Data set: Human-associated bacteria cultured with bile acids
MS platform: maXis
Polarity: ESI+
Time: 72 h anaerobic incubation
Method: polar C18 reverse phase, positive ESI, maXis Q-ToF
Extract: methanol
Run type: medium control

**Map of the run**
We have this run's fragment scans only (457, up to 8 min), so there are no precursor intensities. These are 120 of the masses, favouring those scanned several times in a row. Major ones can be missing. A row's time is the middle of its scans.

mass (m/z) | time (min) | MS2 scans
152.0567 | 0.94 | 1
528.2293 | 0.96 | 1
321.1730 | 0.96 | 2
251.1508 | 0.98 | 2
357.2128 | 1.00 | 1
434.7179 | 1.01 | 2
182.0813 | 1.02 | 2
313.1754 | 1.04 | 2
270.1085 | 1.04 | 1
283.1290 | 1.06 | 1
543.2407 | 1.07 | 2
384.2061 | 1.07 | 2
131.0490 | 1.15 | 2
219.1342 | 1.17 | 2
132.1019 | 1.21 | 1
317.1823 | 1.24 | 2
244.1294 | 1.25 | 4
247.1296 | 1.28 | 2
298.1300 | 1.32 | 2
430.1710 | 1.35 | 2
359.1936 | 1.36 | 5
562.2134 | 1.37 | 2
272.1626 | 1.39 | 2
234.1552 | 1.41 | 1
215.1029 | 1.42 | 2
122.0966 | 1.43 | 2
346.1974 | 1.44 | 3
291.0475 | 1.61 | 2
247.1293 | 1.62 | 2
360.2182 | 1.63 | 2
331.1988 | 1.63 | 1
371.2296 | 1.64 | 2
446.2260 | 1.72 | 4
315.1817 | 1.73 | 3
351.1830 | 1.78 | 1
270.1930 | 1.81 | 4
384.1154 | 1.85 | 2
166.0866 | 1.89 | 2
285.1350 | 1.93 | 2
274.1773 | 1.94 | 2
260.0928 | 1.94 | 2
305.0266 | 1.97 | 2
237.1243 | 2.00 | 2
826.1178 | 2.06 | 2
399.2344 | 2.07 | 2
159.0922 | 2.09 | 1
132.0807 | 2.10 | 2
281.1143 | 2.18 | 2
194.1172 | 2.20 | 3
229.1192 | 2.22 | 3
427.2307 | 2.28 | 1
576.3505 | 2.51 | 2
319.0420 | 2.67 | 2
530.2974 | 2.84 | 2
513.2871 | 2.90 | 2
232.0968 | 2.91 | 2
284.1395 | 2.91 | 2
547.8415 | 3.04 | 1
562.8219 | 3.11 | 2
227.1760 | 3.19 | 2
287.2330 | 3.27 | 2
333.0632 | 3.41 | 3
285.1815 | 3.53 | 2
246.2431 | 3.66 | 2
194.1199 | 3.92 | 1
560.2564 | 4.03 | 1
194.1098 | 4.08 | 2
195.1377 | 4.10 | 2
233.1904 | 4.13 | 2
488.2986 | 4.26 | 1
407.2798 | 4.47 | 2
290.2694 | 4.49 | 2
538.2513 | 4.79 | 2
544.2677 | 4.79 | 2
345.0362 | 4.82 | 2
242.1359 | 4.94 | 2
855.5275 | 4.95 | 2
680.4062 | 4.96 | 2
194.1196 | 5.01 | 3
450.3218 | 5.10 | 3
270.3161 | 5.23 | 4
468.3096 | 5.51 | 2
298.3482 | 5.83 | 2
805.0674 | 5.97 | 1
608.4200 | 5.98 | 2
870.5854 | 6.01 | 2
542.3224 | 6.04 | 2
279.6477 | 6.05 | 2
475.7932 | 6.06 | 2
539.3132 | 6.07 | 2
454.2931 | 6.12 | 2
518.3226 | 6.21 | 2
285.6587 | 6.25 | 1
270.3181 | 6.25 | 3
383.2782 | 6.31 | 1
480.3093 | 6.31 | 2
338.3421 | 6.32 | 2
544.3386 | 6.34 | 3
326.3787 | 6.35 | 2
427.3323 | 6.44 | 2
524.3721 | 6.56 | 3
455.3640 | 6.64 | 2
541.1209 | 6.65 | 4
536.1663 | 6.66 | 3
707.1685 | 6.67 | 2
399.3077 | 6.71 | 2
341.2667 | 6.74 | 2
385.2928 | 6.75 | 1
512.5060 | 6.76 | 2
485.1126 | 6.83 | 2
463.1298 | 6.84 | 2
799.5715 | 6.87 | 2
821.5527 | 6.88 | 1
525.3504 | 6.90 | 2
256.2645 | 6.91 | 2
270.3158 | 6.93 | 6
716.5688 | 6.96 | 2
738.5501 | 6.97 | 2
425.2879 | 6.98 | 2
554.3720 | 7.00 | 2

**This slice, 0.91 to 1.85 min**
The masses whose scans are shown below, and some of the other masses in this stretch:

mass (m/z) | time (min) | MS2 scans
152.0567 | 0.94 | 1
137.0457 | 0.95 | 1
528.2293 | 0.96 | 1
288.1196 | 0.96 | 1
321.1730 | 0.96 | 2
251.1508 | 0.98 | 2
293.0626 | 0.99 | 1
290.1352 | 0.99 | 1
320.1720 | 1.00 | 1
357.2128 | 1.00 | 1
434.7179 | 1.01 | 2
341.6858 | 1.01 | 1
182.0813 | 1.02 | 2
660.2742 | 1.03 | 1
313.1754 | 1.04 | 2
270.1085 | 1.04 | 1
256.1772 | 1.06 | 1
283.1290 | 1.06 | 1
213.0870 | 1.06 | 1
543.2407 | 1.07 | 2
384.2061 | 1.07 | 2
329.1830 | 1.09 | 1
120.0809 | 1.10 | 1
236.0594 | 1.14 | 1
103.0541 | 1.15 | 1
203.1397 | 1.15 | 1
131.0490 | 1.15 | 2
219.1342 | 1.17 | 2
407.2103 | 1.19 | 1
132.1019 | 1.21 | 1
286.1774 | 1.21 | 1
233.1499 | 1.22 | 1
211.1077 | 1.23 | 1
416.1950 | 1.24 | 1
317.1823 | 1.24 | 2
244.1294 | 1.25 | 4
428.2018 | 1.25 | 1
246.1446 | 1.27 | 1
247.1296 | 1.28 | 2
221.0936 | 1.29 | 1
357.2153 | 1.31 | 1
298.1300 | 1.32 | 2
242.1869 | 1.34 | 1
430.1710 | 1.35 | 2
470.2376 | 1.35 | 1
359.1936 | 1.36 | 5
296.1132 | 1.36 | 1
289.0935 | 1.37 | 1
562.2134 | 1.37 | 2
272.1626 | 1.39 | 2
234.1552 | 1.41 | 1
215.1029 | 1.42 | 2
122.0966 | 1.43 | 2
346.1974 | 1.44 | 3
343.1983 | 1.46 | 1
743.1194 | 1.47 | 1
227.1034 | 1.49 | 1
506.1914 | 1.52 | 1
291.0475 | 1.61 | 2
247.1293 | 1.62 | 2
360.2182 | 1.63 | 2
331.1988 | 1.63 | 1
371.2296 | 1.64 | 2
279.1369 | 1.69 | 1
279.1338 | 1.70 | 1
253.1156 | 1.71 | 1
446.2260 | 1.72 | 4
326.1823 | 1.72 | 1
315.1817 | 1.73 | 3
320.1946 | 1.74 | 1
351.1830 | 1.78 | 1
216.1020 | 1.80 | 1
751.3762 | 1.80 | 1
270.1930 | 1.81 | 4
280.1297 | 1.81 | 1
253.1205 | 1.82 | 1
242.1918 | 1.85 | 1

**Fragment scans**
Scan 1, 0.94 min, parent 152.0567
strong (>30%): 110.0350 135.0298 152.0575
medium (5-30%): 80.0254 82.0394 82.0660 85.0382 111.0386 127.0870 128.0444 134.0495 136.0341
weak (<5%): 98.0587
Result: The ion is C5H6N5O+. Estimated probability 1.00. Likely class: Imidazopyrimidines.
Peak formulas, by exact mass: 152.0575 C5H6N5O+ precursor | 135.0298 C5H3N4O+ | 110.0350 C4H4N3O+ | 82.0394 C3H4N3+

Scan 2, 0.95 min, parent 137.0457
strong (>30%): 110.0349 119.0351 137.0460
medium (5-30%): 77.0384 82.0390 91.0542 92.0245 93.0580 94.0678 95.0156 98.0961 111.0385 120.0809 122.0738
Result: C5H5N4O+; most likely C5H4N4O as [M+H]+. No structure assigned. Estimated probability 0.93.
Peak formulas, by exact mass: 137.0460 C5H5N4O+ precursor | 119.0351 C5H3N4+ | 110.0349 C4H4N3O+ | 92.0245 C4H2N3+ | 82.0390 C3H4N3+
Chance of each structure for C5H4N4O [M+H]+: Allopurinol, Oc1ncnc2n[nH]cc12: 13% | Hypoxanthine, Oc1ncnc2nc[nH]c12: 10% | 3,4-dihydroimidazo[4,5-b]pyrazin-5-one, O=c1cnc2nc[nH]c2[nH]1: 3% | something else: 74%

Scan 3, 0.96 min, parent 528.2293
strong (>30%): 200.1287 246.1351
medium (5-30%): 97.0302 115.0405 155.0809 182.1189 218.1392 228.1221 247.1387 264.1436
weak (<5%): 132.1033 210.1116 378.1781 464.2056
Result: Best formula C24H27F2N9O3 as [M+H]+; not identified further.
Peak formulas, by exact mass: 218.1392 C11H16N5+ | 200.1287 C10H18NO3+ | 182.1189 C7H17FNO3+ | 155.0809 C7H11N2O2+ | 97.0302 C2H6FO3+

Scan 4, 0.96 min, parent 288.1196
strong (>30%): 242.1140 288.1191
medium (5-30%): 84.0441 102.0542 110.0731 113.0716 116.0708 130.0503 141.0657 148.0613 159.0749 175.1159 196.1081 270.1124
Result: C11H18N3O6+; most likely C11H17N3O6 as [M+H]+. No structure assigned. Estimated probability 0.73.
Peak formulas, by exact mass: 288.1191 C11H18N3O6+ precursor | 242.1140 C10H16N3O4+ | 196.1081 C9H14N3O2+ | 148.0613 C5H10NO4+ | 141.0657 C6H9N2O2+ | 130.0503 C5H8NO3+ | 116.0708 C5H10NO2+ | 113.0716 C5H9N2O+ | 102.0542 C4H8NO2+ | 84.0441 C4H6NO+
Chance of each structure for C11H17N3O6 [M+H]+: 2-[(2-oxopiperidin-3-yl)carbamoylamino]pentanedioic acid, O=C(O)CCC(NC(=O)NC1CCCNC1=O)C(=O)O: 32% | something else: 68%

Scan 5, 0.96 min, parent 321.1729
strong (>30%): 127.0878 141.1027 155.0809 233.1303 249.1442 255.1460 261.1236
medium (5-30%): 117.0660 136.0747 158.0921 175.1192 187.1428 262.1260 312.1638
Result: By mass alone: 141.1027 C7H13N2O+.

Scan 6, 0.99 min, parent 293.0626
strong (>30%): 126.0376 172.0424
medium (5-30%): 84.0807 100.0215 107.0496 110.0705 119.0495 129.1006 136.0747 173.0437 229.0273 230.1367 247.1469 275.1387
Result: Ion formula probably C10H17N2O4S2+. Estimated probability 0.53.
Peak formulas, by exact mass: 229.0273 C8H9N2O4S+ | 172.0424 C7H10NO2S+ | 136.0747 C8H10NO+ | 126.0376 C6H8NS+ | 119.0495 C8H7O+ | 107.0496 C7H7O+ | 100.0215 C4H6NS+ | 84.0807 C5H10N+

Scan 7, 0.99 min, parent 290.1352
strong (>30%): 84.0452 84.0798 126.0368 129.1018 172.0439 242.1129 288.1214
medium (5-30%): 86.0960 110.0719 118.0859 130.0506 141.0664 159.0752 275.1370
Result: Ion formula probably C11H20N3O6+. A better scan would help confirm this.

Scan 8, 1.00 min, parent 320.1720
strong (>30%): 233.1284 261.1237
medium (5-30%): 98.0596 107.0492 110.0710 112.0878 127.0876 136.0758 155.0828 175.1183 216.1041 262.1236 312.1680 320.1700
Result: [M+H]+ of C15H21N5O3; a weak lead is N=C(N)NCCCC1NC(=O)C(Cc2ccc(O)cc2)NC1=O or something close to it. Estimated probability 0.67.
Peak formulas, by exact mass: 320.1700 C15H22N5O3+ precursor | 261.1237 C14H17N2O3+ | 233.1284 C13H17N2O2+ | 175.1183 C6H15N4O2+ | 136.0758 C8H10NO+ | 110.0710 C5H8N3+ | 107.0492 C7H7O+ | 98.0596 C5H8NO+

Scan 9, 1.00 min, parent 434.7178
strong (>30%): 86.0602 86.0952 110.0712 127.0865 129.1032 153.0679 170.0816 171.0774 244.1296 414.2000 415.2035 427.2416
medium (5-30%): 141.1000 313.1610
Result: By mass alone: 170.0816 C8H12NO3+, 86.0602 C4H8NO+.

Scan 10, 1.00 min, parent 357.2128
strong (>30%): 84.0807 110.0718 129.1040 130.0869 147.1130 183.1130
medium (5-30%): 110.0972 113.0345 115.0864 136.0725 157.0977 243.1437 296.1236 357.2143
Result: Ion formula probably C16H29N4O5+. Estimated probability 0.54.
Peak formulas, by exact mass: 357.2143 C16H29N4O5+ precursor | 243.1437 C10H19N4O3+ | 183.1130 C9H15N2O2+ | 157.0977 C7H13N2O2+ | 147.1130 C6H15N2O2+ | 130.0869 C6H12NO2+ | 115.0864 C5H11N2O+ | 113.0345 C4H5N2O2+ | 110.0972 C7H12N+ | 110.0718 C5H8N3+ | 84.0807 C5H10N+

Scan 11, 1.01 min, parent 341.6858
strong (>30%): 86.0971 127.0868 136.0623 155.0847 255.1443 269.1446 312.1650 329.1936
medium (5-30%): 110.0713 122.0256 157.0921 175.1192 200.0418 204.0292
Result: By mass alone: 127.0868 C6H11N2O+, 86.0971 C5H12N+.

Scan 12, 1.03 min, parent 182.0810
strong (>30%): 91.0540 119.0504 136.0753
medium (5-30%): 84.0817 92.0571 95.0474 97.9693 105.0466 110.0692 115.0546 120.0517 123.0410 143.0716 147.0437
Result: The ion is C9H12NO3+.

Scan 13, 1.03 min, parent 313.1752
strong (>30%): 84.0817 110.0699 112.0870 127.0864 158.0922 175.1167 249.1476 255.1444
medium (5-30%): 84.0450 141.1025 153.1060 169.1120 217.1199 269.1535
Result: By mass alone: 141.1025 C7H13N2O+, 84.0817 C5H10N+, 84.0450 C4H6NO+.

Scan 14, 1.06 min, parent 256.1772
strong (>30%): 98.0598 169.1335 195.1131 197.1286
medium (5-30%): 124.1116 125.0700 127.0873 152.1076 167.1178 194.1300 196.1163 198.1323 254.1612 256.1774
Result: Ion formula probably C11H22N5O2+. Estimated probability 0.67. Likely class: Carboxylic acids and derivatives.
Peak formulas, by exact mass: 256.1774 C11H22N5O2+ precursor | 197.1286 C10H17N2O2+ | 195.1131 C10H15N2O2+ | 169.1335 C9H17N2O+ | 167.1178 C9H15N2O+ | 152.1076 C9H14NO+ | 127.0873 C6H11N2O+ | 125.0700 C6H9N2O+ | 124.1116 C8H14N+ | 98.0598 C5H8NO+
Chance of each structure for C11H21N5O2 [M+H]+: CC(C)C1NC(=O)C(CCCNC(=N)N)NC1=O (in silico): 16% | something else: 84%

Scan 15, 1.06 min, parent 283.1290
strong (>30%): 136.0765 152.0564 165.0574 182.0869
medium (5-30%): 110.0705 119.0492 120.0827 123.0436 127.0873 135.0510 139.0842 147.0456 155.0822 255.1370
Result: Ion formula probably C13H19N2O5+. A better scan would help confirm this.

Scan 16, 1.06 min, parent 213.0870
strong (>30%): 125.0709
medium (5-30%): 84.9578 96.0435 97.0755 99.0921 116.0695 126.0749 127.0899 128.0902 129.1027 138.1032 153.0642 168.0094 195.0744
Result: C9H13N2O4+; most likely C9H12N2O4 as [M+H]+. No structure assigned. Estimated probability 0.73.
Peak formulas, by exact mass: 129.1027 C6H13N2O+ | 125.0709 C6H9N2O+ | 116.0695 C5H10NO2+ | 99.0921 C5H11N2+ | 97.0755 C5H9N2+ | 96.0435 C5H6NO+

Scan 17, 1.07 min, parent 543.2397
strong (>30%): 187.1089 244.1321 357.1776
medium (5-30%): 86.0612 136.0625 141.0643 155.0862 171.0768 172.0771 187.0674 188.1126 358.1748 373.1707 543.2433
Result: C22H35N6O10+; most likely C22H34N6O10 as [M+H]+. No structure assigned. Estimated probability 0.86.
Peak formulas, by exact mass: 543.2433 C22H35N6O10+ precursor | 373.1707 C15H25N4O7+ | 358.1748 C19H24N3O4+ | 357.1776 C15H25N4O6+ | 244.1321 C15H18NO2+ | 171.0768 C7H11N2O3+ | 155.0862 C12H11+ | 136.0625 C5H6N5+

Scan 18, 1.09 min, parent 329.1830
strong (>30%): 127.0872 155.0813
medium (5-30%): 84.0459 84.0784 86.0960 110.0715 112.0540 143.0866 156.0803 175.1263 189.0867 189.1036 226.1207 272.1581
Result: Ion formula probably C14H25N4O5+. A better scan would help confirm this. Estimated probability 0.88.
Peak formulas, by exact mass: 189.0867 C7H13N2O4+ | 156.0803 C11H10N+ | 155.0813 C7H11N2O2+ | 127.0872 C6H11N2O+ | 110.0715 C5H8N3+ | 86.0960 C5H12N+

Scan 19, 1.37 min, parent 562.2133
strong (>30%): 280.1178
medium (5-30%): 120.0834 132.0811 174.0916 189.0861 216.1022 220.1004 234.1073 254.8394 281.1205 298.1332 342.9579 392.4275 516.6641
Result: Ion formula probably C24H36NO14+. A better scan would help confirm this. Estimated probability 0.72.
Peak formulas, by exact mass: 280.1178 C14H18NO5+ | 216.1022 C13H14NO2+ | 174.0916 C11H12NO+ | 132.0811 C9H10N+

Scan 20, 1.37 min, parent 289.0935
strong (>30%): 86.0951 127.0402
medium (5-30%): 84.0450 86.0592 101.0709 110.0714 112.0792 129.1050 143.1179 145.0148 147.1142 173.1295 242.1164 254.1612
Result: Neutral losses: C6H10O5 to 127.0402. By mass alone: 101.0709 C4H9N2O+, 86.0592 C4H8NO+, 84.0450 C4H6NO+.

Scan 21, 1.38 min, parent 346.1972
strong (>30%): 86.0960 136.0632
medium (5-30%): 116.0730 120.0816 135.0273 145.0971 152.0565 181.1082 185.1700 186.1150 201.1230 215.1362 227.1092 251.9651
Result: C15H28N3O6+; most likely C15H27N3O6 as [M+H]+. No structure assigned. A better scan would help confirm this. Estimated probability 0.86.
Peak formulas, by exact mass: 201.1230 C9H17N2O3+ | 186.1150 C12H14N2+• | 145.0971 C6H13N2O2+ | 136.0632 C7H8N2O+• | 120.0816 C8H10N+ | 86.0960 C5H12N+

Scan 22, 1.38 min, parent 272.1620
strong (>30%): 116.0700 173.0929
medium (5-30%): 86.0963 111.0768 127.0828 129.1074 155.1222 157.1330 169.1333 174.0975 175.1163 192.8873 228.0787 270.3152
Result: Ion formula probably C12H22N3O4+. A better scan would help confirm this.

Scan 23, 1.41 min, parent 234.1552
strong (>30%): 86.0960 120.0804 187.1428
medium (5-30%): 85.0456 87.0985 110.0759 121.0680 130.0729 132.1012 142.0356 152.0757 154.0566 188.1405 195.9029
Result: Unassigned.

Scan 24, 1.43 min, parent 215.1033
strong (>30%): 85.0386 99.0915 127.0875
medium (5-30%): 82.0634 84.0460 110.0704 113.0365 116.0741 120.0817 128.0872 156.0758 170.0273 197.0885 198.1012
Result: C9H15N2O4+; most likely C9H14N2O4 as [M+H]+. No structure assigned. A better scan would help confirm this. Estimated probability 0.91.
Peak formulas, by exact mass: 127.0875 C6H11N2O+ | 120.0817 C8H10N+ | 99.0915 C5H11N2+ | 85.0386 C3H5N2O+
Chance of each structure for C9H14N2O4 [M+H]+: Cairomycin A, CC(C)C1NC(=O)C(CC(=O)O)NC1=O: 23% | 2-(3,6-dioxo-5-propylpiperazin-2-yl)acetic acid, CCCC1NC(=O)C(CC(=O)O)NC1=O: 3% | something else: 74%

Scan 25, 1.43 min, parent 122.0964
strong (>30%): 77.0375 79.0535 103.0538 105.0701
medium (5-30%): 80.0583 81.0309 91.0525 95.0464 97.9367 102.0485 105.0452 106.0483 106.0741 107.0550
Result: Neutral losses: NH3 to 105.0701, C2H7N to 77.0375. By mass alone: 105.0701 C8H9+, 79.0535 C6H7+. Ranked ion formulas (unconfirmed): C8H12N+, score 0.38. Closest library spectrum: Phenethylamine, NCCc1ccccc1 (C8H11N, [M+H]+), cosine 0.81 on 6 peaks; too weak to name it.

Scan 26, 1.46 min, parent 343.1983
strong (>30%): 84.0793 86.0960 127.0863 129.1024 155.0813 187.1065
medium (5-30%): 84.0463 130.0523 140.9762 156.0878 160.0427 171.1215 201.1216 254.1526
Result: C15H27N4O5+; most likely C15H26N4O5 as [M+H]+. No structure assigned. A better scan would help confirm this. Estimated probability 0.81.
Peak formulas, by exact mass: 187.1065 C8H15N2O3+ | 155.0813 C7H11N2O2+ | 130.0523 C8H6N2+• | 129.1024 C6H13N2O+ | 127.0863 C6H11N2O+ | 86.0960 C5H12N+

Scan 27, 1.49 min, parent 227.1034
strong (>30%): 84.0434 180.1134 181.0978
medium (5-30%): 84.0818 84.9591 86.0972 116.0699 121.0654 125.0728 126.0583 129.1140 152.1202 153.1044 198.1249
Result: Ion formula probably C10H15N2O4+. Estimated probability 0.53. Likely class: Carboxylic acids and derivatives.
Peak formulas, by exact mass: 181.0978 C9H13N2O2+ | 121.0654 C8H9O+ | 116.0699 C5H10NO2+ | 86.0972 C5H12N+ | 84.0434 C4H6NO+

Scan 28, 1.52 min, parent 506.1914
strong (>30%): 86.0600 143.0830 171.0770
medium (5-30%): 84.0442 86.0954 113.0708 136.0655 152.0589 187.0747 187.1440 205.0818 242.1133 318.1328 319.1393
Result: By mass alone: 113.0708 C5H9N2O+, 86.0600 C4H8NO+, 84.0442 C4H6NO+.

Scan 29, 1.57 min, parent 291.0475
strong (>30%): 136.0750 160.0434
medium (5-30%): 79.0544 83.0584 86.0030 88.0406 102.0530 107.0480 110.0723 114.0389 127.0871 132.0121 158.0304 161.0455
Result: The ion is C10H15N2O4S2+. A better scan would help confirm this. Estimated probability 0.90.
Peak formulas, by exact mass: 160.0434 C6H10NO2S+ | 136.0750 C8H10NO+ | 132.0121 C4H6NO2S+ | 127.0871 C6H11N2O+ | 79.0544 C6H7+

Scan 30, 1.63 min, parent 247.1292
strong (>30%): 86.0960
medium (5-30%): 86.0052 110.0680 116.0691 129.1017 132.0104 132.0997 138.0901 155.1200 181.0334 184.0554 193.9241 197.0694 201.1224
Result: Ion formula probably C10H19N2O5+. Estimated probability 0.55. Likely class: Carboxylic acids and derivatives.
Peak formulas, by exact mass: 201.1224 C9H17N2O3+ | 129.1017 C6H13N2O+ | 86.0960 C5H12N+

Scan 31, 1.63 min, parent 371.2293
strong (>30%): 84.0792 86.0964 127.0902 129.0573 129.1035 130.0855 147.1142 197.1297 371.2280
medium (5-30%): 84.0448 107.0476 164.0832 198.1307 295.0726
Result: Ion formula probably C17H31N4O5+.

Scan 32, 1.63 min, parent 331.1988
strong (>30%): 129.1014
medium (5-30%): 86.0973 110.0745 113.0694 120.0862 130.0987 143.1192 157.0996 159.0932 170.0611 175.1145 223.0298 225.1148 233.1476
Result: Ion formula probably C14H27N4O5+. A better scan would help confirm this. Estimated probability 0.62.
Peak formulas, by exact mass: 129.1014 C6H13N2O+ | 86.0973 C5H12N+
Chance of each structure for C14H26N4O5 [M+H]+: Leu-Gln-Ala, CC(C)CC(N)C(=O)NC(CCC(N)=O)C(=O)NC(C)C(=O)O: 8% | Ile-Gln-Ala, CCC(C)C(N)C(=O)NC(CCC(N)=O)C(=O)NC(C)C(=O)O: 4% | something else: 88%

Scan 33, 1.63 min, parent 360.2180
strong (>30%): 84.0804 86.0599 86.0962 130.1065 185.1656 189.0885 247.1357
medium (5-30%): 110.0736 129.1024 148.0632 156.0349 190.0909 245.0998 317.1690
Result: Ion formula probably C21H30NO4+. A better scan would help confirm this. Much of the strong signal is not assigned to this ion.

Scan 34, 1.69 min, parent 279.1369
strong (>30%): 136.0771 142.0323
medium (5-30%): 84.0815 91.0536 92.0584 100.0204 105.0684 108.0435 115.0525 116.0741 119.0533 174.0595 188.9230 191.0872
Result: By mass alone: 91.0536 C7H7+, 84.0815 C5H10N+.

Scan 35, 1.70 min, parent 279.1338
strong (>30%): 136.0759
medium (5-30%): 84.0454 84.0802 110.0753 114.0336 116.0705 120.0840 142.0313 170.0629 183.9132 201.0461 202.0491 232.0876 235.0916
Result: C14H19N2O4+; most likely C14H18N2O4 as [M+H]+. No structure assigned. Estimated probability 0.80. Likely class: Carboxylic acids and derivatives.
Peak formulas, by exact mass: 202.0491 C11H8NO3+ | 136.0759 C8H10NO+ | 116.0705 C5H10NO2+ | 84.0802 C5H10N+

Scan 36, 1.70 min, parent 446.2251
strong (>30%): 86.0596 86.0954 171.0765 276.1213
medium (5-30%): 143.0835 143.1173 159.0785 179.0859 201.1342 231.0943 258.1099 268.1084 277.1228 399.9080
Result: C18H32N5O8+; most likely C18H31N5O8 as [M+H]+. No structure assigned. A better scan would help confirm this. Estimated probability 0.92.
Peak formulas, by exact mass: 276.1213 C15H18NO4+ | 268.1084 C15H14N3O2+ | 231.0943 C4H15N4O7+ | 201.1342 C8H17N4O2+ | 179.0859 C14H11+ | 171.0765 C7H11N2O3+ | 143.1173 C7H15N2O+ | 86.0954 C5H12N+ | 86.0596 C4H8NO+
Chance of each structure for C18H31N5O8 [M+H]+: CC(C)CC(NC(=O)CN)C(=O)N1CC(O)CC1C(=O)NCC(=O)NC(CO)C(=O)O (in silico): 7% | CCC(C)C(NC(=O)CN)C(=O)N1CC(O)CC1C(=O)NCC(=O)NC(CO)C(=O)O (in silico): 3% | something else: 90%

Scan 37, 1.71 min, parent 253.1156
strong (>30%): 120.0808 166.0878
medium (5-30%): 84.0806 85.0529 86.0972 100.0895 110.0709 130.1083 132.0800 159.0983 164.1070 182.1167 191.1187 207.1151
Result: By mass alone: 132.0800 C9H10N+, 110.0709 C5H8N3+, 86.0972 C5H12N+, 84.0806 C5H10N+.

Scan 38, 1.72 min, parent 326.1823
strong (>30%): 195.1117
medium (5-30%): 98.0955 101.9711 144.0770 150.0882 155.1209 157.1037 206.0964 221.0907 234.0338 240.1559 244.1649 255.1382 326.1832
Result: By mass alone: 98.0955 C6H12N+.

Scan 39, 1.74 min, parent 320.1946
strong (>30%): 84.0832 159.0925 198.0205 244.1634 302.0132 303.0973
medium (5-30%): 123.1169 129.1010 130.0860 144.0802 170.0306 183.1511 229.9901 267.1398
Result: By mass alone: 144.0802 C10H10N+, 123.1169 C9H15+.

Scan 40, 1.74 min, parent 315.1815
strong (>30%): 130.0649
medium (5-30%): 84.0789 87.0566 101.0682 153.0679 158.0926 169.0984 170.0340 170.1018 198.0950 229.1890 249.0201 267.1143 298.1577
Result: Ion formula probably C17H23N4O2+. Estimated probability 0.56.
Peak formulas, by exact mass: 158.0926 C6H12N3O2+ | 130.0649 C9H8N+

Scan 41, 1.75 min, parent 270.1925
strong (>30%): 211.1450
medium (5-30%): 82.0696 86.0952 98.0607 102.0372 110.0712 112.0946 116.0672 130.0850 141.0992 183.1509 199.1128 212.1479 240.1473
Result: Ion formula probably C12H24N5O2+. A better scan would help confirm this.

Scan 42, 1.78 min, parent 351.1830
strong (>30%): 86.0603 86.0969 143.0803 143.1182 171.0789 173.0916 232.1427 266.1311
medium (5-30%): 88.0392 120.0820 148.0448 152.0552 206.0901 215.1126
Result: Ion formula probably C19H28ClN2O2+. A better scan would help confirm this.

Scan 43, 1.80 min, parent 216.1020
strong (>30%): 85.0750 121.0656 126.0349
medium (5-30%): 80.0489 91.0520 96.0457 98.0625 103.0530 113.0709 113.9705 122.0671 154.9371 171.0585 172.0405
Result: Ion formula probably C13H14NO2+.

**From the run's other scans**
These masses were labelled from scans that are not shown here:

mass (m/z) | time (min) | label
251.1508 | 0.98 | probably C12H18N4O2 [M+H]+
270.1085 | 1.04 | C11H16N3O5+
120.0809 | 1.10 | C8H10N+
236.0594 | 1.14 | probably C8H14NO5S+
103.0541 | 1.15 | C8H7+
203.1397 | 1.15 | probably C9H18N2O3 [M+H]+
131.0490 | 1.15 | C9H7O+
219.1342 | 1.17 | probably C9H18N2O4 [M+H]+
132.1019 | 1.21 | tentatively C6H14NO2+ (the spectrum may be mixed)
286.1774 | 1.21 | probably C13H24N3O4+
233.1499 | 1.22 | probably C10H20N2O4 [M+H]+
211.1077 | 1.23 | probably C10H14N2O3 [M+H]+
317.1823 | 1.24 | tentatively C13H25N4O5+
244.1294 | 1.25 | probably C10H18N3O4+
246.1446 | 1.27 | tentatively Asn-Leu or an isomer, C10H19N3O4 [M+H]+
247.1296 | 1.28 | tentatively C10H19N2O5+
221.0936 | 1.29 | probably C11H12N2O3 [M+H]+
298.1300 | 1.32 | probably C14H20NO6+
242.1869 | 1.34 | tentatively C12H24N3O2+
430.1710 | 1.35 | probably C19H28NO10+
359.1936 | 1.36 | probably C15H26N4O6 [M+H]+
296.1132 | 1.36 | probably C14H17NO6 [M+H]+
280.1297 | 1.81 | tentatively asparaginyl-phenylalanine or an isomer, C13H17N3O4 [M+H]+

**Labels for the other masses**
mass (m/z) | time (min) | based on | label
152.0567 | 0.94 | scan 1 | C5H6N5O+
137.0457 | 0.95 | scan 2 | probably C5H4N4O [M+H]+
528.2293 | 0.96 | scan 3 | probably C24H27F2N9O3 [M+H]+
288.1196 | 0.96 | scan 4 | probably C11H17N3O6 [M+H]+
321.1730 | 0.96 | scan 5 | unknown
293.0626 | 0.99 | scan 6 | tentatively C10H17N2O4S2+
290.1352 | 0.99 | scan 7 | tentatively C11H20N3O6+
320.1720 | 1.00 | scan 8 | tentatively N=C(N)NCCCC1NC(=O)C(Cc2ccc(O)cc2)NC1=O or an isomer, C15H21N5O3 [M+H]+
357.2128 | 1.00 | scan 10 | tentatively C16H29N4O5+
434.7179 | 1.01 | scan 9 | unknown
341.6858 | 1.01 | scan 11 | unknown
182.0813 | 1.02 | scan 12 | probably C9H12NO3+
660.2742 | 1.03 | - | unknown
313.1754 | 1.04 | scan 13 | unknown
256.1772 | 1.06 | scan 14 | tentatively C11H22N5O2+
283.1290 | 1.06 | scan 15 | tentatively C13H19N2O5+
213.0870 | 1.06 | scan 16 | probably C9H12N2O4 [M+H]+
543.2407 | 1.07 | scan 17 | probably C22H34N6O10 [M+H]+
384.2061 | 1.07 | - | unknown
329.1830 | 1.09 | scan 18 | tentatively C14H25N4O5+
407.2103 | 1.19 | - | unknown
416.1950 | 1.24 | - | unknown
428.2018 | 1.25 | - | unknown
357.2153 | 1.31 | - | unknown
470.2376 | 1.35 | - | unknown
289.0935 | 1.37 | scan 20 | unknown
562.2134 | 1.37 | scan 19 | tentatively C24H36NO14+
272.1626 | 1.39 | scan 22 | tentatively C12H22N3O4+
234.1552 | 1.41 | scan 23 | unknown
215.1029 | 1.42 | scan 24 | probably C9H14N2O4 [M+H]+
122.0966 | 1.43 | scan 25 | unknown
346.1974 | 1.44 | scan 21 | probably C15H27N3O6 [M+H]+
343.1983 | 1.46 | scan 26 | probably C15H26N4O5 [M+H]+
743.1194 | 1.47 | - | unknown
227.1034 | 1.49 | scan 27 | tentatively C10H15N2O4+
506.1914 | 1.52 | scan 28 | unknown
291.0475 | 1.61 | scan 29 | probably C10H15N2O4S2+
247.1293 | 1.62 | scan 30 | tentatively C10H19N2O5+
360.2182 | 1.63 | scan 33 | tentatively C21H30NO4+ (the spectrum may be mixed)
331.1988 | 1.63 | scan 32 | tentatively C14H27N4O5+
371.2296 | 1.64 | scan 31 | tentatively C17H31N4O5+
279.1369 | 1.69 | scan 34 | unknown
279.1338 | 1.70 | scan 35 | probably C14H18N2O4 [M+H]+
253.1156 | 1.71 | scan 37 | unknown
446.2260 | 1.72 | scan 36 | probably C18H31N5O8 [M+H]+
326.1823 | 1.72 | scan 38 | unknown
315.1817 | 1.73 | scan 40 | tentatively C17H23N4O2+
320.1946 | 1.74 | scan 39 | unknown
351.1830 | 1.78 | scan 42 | tentatively C19H28ClN2O2+
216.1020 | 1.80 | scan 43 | tentatively C13H14NO2+
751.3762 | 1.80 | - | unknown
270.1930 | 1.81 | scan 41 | tentatively C12H24N5O2+
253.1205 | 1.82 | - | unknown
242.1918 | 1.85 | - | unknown